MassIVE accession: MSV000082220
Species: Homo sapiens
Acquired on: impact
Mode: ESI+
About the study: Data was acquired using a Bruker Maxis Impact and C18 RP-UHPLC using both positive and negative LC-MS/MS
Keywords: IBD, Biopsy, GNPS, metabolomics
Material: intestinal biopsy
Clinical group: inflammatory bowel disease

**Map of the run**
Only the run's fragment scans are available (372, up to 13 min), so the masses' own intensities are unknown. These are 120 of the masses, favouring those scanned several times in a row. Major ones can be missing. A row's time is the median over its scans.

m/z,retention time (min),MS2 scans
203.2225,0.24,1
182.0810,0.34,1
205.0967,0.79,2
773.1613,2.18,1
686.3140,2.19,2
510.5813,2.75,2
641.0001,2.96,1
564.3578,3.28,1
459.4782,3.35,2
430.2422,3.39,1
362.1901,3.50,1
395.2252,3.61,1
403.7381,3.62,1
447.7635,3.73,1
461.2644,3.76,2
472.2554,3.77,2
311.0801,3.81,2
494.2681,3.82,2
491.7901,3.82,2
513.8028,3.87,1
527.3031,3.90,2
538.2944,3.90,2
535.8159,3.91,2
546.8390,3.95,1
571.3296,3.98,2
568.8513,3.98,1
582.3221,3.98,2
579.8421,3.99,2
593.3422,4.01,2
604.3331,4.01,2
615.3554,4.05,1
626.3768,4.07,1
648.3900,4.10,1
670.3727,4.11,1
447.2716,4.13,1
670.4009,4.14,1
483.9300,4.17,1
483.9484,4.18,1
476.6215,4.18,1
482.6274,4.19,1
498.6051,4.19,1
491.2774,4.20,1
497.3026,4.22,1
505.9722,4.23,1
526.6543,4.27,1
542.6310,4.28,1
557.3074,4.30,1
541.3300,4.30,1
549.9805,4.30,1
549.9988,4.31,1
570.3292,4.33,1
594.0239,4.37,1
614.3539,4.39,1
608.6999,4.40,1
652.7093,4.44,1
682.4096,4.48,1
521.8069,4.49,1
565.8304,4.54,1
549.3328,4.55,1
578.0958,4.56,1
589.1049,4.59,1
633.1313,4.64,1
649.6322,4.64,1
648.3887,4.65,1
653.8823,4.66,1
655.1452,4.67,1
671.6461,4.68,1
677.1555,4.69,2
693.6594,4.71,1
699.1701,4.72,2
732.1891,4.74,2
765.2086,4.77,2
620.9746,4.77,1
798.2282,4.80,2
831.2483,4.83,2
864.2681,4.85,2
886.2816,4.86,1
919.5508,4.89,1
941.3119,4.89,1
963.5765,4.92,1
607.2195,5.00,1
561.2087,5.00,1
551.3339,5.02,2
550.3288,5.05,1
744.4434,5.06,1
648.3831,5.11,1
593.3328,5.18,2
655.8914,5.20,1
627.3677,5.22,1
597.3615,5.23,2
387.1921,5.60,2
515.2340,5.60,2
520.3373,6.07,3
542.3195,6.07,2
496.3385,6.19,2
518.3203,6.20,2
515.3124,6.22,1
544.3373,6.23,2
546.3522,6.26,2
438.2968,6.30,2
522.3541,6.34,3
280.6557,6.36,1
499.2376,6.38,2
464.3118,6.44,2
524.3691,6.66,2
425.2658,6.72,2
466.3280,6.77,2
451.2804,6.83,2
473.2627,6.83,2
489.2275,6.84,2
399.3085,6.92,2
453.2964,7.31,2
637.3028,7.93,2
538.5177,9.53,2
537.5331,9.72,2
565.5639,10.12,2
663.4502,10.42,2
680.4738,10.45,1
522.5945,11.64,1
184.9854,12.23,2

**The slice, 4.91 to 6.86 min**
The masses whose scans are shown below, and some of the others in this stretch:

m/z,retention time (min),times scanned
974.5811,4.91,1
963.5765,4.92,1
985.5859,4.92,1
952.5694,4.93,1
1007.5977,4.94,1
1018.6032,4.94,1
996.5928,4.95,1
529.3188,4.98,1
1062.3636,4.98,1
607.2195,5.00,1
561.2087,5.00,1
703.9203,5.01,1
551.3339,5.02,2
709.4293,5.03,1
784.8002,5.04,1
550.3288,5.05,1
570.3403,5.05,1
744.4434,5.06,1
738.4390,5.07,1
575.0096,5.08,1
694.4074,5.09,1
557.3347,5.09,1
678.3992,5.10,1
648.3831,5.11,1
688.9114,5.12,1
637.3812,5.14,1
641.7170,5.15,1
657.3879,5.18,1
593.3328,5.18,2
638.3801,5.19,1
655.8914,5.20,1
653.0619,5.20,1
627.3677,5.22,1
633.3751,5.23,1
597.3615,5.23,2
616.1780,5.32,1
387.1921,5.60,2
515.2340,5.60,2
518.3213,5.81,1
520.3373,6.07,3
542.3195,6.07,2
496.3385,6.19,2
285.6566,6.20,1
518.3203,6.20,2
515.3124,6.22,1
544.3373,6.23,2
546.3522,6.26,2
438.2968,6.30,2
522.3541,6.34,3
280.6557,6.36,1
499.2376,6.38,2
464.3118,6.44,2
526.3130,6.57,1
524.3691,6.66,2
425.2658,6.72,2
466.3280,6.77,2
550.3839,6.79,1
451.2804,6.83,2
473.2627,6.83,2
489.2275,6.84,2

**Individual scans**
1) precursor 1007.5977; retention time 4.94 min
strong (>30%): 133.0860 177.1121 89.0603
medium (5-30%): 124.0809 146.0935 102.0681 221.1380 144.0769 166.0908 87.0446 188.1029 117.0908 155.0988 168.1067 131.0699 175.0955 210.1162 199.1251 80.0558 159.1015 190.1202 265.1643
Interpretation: Small ions: 159.1015 C8H15O3+, 117.0908 C6H13O2+, 89.0603 C4H9O2+, 87.0446 C4H7O2+. Possible markers: 89.0603 (polyethylene glycol unit).

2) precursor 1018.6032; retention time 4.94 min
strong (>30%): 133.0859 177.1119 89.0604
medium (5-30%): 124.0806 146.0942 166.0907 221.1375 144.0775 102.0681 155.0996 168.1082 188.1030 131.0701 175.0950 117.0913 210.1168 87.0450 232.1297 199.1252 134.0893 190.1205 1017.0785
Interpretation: Small ions: 117.0913 C6H13O2+, 89.0604 C4H9O2+. Possible markers: 89.0604 (polyethylene glycol unit).

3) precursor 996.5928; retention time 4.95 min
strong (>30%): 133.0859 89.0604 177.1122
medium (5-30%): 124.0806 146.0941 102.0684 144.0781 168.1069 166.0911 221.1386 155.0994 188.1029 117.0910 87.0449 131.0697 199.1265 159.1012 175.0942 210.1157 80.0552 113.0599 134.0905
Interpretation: Small ions: 117.0910 C6H13O2+, 113.0599 C6H9O2+.

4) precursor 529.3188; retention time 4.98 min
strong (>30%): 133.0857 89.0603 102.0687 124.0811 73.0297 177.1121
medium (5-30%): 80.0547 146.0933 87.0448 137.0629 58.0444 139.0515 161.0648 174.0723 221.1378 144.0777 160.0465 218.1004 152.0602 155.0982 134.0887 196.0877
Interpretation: Small ions: 89.0603 C4H9O2+. Possible markers: 89.0603 (polyethylene glycol unit).

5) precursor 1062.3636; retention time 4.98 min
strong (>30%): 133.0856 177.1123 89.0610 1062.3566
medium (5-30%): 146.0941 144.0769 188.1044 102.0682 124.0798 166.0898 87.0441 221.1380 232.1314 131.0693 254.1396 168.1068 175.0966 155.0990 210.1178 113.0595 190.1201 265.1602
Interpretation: Small ions: 113.0595 C6H9O2+, 87.0441 C4H7O2+.

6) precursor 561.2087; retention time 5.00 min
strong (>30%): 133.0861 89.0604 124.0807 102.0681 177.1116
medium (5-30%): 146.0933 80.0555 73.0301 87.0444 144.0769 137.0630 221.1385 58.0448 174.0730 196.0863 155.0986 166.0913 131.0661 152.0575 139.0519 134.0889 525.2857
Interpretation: Small ions: 87.0444 C4H7O2+.

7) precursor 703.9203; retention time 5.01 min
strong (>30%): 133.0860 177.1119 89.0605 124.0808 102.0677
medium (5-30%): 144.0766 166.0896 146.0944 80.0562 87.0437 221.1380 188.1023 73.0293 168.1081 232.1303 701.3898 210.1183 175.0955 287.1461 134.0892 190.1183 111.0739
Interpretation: Small ions: 87.0437 C4H7O2+.

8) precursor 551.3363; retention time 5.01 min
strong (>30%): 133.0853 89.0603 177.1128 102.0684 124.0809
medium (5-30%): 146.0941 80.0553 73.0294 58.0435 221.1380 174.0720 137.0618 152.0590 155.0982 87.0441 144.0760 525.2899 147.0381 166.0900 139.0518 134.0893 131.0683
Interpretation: Small ions: 89.0603 C4H9O2+, 87.0441 C4H7O2+. Possible markers: 89.0603 (polyethylene glycol unit).

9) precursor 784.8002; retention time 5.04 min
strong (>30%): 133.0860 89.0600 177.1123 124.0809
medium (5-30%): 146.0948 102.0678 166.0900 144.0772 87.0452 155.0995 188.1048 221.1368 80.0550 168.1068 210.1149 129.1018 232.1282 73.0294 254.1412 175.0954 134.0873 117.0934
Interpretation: Small ions: 89.0600 C4H9O2+. Possible markers: 89.0600 (polyethylene glycol unit).

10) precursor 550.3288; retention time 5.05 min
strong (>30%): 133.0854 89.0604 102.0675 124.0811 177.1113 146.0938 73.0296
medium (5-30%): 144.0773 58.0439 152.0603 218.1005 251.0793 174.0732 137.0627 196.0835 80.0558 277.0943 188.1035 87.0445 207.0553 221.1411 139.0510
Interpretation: Small ions: 87.0445 C4H7O2+.

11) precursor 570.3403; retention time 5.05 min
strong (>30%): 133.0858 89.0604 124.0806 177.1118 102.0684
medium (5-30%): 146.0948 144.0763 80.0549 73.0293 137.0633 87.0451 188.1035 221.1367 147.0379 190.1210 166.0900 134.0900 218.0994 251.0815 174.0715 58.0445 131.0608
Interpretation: Unassigned.

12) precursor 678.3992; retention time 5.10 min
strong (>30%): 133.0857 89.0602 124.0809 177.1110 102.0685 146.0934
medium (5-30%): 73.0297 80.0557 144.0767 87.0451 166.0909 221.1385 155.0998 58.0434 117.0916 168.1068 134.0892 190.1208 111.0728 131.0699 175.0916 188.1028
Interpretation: Small ions: 117.0916 C6H13O2+, 89.0602 C4H9O2+. Possible markers: 89.0602 (polyethylene glycol unit).

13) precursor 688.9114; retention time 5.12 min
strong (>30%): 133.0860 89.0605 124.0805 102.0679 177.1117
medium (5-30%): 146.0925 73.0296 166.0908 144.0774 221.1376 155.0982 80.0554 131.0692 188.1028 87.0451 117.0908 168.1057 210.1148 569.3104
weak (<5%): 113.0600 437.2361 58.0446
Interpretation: Small ions: 117.0908 C6H13O2+.

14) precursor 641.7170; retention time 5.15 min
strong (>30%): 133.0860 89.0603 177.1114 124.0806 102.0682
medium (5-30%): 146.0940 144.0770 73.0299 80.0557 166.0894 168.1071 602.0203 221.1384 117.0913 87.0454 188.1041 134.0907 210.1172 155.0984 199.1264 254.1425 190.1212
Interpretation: Small ions: 117.0913 C6H13O2+, 89.0603 C4H9O2+. Possible markers: 89.0603 (polyethylene glycol unit).

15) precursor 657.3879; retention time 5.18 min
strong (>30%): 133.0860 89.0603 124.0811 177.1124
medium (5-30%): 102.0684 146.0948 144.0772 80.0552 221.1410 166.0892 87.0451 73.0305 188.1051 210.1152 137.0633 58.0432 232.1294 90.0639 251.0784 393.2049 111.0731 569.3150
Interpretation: Small ions: 89.0603 C4H9O2+. Possible markers: 89.0603 (polyethylene glycol unit).

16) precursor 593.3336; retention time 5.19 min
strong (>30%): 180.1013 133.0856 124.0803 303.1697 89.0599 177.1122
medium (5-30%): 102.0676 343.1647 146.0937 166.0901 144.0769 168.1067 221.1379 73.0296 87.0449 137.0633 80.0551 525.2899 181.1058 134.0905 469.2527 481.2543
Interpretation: Tentatively Urobilinogen, CCC1=C(C)C(Cc2[nH]c(Cc3[nH]c(CC4NC(=O)C(C)=C4CC)c(C)c3CCC(=O)O)c(CCC(=O)O)c2C)NC1=O (C33H44N4O6, [M+H]+).
Possible structures for C33H44N4O6 [M+H]+ (probability):
0.56 Urobilinogen, CCC1=C(C)C(Cc2[nH]c(Cc3[nH]c(CC4NC(=O)C(C)=C4CC)c(C)c3CCC(=O)O)c(CCC(=O)O)c2C)NC1=O
0.08 CCC1=C(C)C(Cc2[nH]c(Cc3[nH]c(CC4NC(=O)C(CC)=C4C)c(C)c3CCC(=O)O)c(CCC(=O)O)c2C)NC1=O
0.36 other
Fragment ions:
343.1647 C19H23N2O4+
303.1697 C17H23N2O3+
180.1013 C10H14NO2+
87.0449 C4H7O2+

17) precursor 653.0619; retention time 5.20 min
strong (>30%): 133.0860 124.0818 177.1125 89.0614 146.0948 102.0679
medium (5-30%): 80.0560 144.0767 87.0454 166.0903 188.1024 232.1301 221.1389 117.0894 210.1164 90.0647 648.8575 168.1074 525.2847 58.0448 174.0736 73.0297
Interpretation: Not annotated.

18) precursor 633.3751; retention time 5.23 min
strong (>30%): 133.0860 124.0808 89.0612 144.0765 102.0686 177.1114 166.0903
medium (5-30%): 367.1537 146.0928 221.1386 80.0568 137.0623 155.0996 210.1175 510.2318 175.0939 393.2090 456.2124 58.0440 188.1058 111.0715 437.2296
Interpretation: Unassigned.

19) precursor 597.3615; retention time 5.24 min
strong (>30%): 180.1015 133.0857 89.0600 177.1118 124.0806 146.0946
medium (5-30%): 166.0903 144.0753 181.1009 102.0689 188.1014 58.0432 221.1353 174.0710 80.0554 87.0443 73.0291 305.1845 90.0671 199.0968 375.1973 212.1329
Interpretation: Tentatively Stercobilinogen, CCC1C(=O)NC(Cc2[nH]c(Cc3[nH]c(CC4NC(=O)C(C)C4CC)c(C)c3CCC(=O)O)c(CCC(=O)O)c2C)C1C (C33H48N4O6, [M+H]+).
Possible structures for C33H48N4O6 [M+H]+ (probability):
0.70 Stercobilinogen, CCC1C(=O)NC(Cc2[nH]c(Cc3[nH]c(CC4NC(=O)C(C)C4CC)c(C)c3CCC(=O)O)c(CCC(=O)O)c2C)C1C
0.30 other
Fragment ions:
199.0968 C10H15O4+
181.1009 C14H13+
180.1015 C10H14NO2+
87.0443 C4H7O2+
73.0291 C3H5O2+

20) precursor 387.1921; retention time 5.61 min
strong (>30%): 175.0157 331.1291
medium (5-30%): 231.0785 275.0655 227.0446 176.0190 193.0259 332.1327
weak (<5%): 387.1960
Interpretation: Ion formula probably C19H32O6P+.
Possible structures for C19H31O6P [M+H]+ (probability):
0.18 CC(C)(C)c1ccc(OP2(=O)OCC(CO)(CO)CO2)c(C(C)(C)C)c1 (in silico)
0.82 other
Fragment ions:
387.1960 C19H32O6P+ precursor
231.0785 C10H16O4P+
193.0259 C6H10O5P+
175.0157 C6H8O4P+

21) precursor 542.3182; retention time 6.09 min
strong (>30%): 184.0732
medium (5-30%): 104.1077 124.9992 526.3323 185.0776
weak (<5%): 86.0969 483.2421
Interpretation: Ion formula probably C26H50NNaO7P+. Likely class: Glycerophospholipids. This scan alone may not settle the call.
Fragment ions:
104.1077 C5H14NO+
86.0969 C5H12N+

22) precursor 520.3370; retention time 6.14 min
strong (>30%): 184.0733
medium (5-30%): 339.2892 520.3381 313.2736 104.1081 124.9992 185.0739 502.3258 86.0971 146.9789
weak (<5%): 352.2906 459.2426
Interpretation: A weak lead: LPC 18:2, C26H50NO7P, [M+H]+.
Fragment ions:
520.3381 C26H51NO7P+ precursor
339.2892 C21H39O3+
313.2736 C19H37O3+
184.0733 C5H15NO4P+
124.9992 C2H6O4P+
86.0971 C5H12N+

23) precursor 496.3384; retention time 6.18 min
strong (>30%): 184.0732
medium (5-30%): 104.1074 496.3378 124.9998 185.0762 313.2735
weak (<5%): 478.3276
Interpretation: Lipid: LPC 16:0 (C24H50NO7P, [M+H]+).
Fragment ions:
496.3378 C24H51NO7P+ precursor
478.3276 C24H49NO6P+ (loss of H2O)
313.2735 C19H37O3+
184.0732 C5H15NO4P+
124.9998 C2H6O4P+
104.1074 C5H14NO+

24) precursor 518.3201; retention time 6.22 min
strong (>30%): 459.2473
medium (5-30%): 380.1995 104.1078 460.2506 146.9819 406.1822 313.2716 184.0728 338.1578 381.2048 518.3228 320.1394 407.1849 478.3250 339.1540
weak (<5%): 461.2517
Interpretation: Comes out with scan 23, and the two masses fit one molecule, C24H50NO7P, as [M+H]+ there and [M+Na]+ here. A weak lead: LPC 16:0, C24H50NO7P, [M+Na]+. This scan alone may not settle the call.
Fragment ions:
518.3228 C24H50NNaO7P+ precursor
459.2473 C21H41NaO7P+ (loss of C3H9N)
339.1540 C12H29NaO7P+
146.9819 C2H5NaO4P+
104.1078 C5H14NO+

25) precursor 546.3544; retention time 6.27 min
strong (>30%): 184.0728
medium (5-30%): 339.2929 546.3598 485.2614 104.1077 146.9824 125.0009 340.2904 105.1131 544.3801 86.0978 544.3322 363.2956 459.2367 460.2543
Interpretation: Ion C28H53NO7P+, likely [M+H]+ of C28H52NO7P; structure open. Likely class: Glycerophospholipids. This scan alone may not settle the call.
Fragment ions:
546.3598 C28H53NO7P+ precursor
184.0728 C5H15NO4P+
104.1077 C5H14NO+

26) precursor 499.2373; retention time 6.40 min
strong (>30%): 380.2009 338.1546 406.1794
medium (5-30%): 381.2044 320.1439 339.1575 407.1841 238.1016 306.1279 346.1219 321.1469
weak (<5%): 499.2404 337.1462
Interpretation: [M+H]+ of C31H31FN2O3, probably CC(C)c1c(C(=O)Nc2ccccc2)c(-c2ccccc2)c(-c2ccc(F)cc2)n1CCCCC(=O)O.
Possible structures for C31H31FN2O3 [M+H]+ (probability):
0.74 CC(C)c1c(C(=O)Nc2ccccc2)c(-c2ccccc2)c(-c2ccc(F)cc2)n1CCCCC(=O)O
0.26 other
Fragment ions:
499.2404 C31H32FN2O3+ precursor
406.1794 C28H24NO2+ (loss of C3H8FNO)

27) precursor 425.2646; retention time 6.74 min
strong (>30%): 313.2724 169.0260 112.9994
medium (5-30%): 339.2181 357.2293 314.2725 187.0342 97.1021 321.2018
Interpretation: Ion formula probably C20H42O7P+.

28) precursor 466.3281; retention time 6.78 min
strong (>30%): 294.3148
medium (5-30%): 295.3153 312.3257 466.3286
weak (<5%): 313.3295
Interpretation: Likely the lipid LPE O-18:1 (C23H48NO6P, [M+H]+). Another ion of the same compound would help confirm this.
Fragment ions:
466.3286 C23H49NO6P+ precursor
312.3257 C20H42NO+
294.3148 C20H40N+

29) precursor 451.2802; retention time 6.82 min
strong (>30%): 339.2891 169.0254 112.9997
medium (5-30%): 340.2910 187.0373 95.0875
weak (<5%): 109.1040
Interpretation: Tentatively CCCCCCCCC=CCCCCCCCC(=O)OCC(O)COP(=O)(O)OC or a related isomer (C22H43O7P, [M+H]+).
Fragment ions:
339.2891 C21H39O3+
187.0373 C4H12O6P+
169.0254 C4H10O5P+
112.9997 CH6O4P+

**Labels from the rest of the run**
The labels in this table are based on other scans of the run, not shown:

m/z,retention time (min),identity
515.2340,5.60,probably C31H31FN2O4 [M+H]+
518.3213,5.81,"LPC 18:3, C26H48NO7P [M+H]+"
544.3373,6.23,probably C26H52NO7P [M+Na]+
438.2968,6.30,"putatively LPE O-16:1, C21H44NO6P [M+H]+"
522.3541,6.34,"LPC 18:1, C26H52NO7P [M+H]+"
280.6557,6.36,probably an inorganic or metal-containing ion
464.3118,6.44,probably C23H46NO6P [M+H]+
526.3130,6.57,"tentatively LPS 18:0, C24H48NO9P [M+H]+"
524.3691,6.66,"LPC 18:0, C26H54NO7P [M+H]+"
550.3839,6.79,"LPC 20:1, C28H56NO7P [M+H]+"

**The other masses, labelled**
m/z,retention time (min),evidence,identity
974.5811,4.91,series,"probably an ethoxylated polymer, one of a series with steps of C2H4O"
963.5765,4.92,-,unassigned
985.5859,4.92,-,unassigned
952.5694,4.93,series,"probably an ethoxylated polymer, one of a series with steps of C2H4O"
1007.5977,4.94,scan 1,unassigned
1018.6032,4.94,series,"probably an ethoxylated polymer, one of a series with steps of C2H4O"
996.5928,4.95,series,"probably an ethoxylated polymer, one of a series with steps of C2H4O"
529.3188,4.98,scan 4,unassigned
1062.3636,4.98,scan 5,unassigned
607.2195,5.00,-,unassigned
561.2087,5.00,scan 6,unassigned
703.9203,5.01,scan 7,unassigned
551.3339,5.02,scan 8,unassigned
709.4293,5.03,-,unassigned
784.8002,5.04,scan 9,unassigned
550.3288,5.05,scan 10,unassigned
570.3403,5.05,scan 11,unassigned
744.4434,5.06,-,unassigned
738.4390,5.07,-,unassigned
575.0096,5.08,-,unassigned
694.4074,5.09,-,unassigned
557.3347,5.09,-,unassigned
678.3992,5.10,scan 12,unassigned
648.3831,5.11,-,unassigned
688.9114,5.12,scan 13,unassigned
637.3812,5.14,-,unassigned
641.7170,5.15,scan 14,unassigned
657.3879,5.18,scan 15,unassigned
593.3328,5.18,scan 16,"tentatively Urobilinogen, C33H44N4O6 [M+H]+"
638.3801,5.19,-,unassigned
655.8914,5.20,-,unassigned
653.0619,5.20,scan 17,unassigned
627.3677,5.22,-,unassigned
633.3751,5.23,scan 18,unassigned
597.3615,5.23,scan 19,"tentatively Stercobilinogen, C33H48N4O6 [M+H]+"
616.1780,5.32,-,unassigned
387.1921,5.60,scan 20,tentatively C19H32O6P+
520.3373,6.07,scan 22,"tentatively LPC 18:2, C26H50NO7P [M+H]+"
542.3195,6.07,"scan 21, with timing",probably [M+Na]+ of the molecule that gives 520.3373 (tentatively LPC 18:2)
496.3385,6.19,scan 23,"LPC 16:0, C24H50NO7P [M+H]+"
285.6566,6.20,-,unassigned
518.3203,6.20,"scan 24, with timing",probably [M+Na]+ of the molecule that gives 496.3385 (LPC 16:0)
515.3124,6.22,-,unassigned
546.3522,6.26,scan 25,probably C28H52NO7P [M+H]+
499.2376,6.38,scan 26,"likely CC(C)c1c(C(=O)Nc2ccccc2)c(-c2ccccc2)c(-c2ccc(F)cc2)n1CCCCC(=O)O, C31H31FN2O3 [M+H]+"
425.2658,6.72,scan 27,tentatively C20H42O7P+
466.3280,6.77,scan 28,"likely LPE O-18:1, C23H48NO6P [M+H]+"
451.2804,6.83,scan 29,"tentatively CCCCCCCCC=CCCCCCCCC(=O)OCC(O)COP(=O)(O)OC or an isomer, C22H43O7P [M+H]+"
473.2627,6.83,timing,probably [M+Na]+ of the molecule that gives 451.2804 (tentatively CCCCCCCCC=CCCCCCCCC(=O)OCC(O)COP(=O)(O)OC or an isomer)
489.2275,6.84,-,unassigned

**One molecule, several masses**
- At 6.07 min, 2 masses probably come from one molecule, tentatively LPC 18:2 (C26H50NO7P): 520.3373 [M+H]+ and 542.3195 [M+Na]+.
- At 6.19 min, 2 masses probably come from one molecule, LPC 16:0 (C24H50NO7P): 496.3385 [M+H]+ and 518.3203 [M+Na]+.
- At 6.83 min, 2 masses probably come from one molecule, tentatively CCCCCCCCC=CCCCCCCCC(=O)OCC(O)COP(=O)(O)OC or an isomer (C22H43O7P): 451.2804 [M+H]+ and 473.2627 [M+Na]+.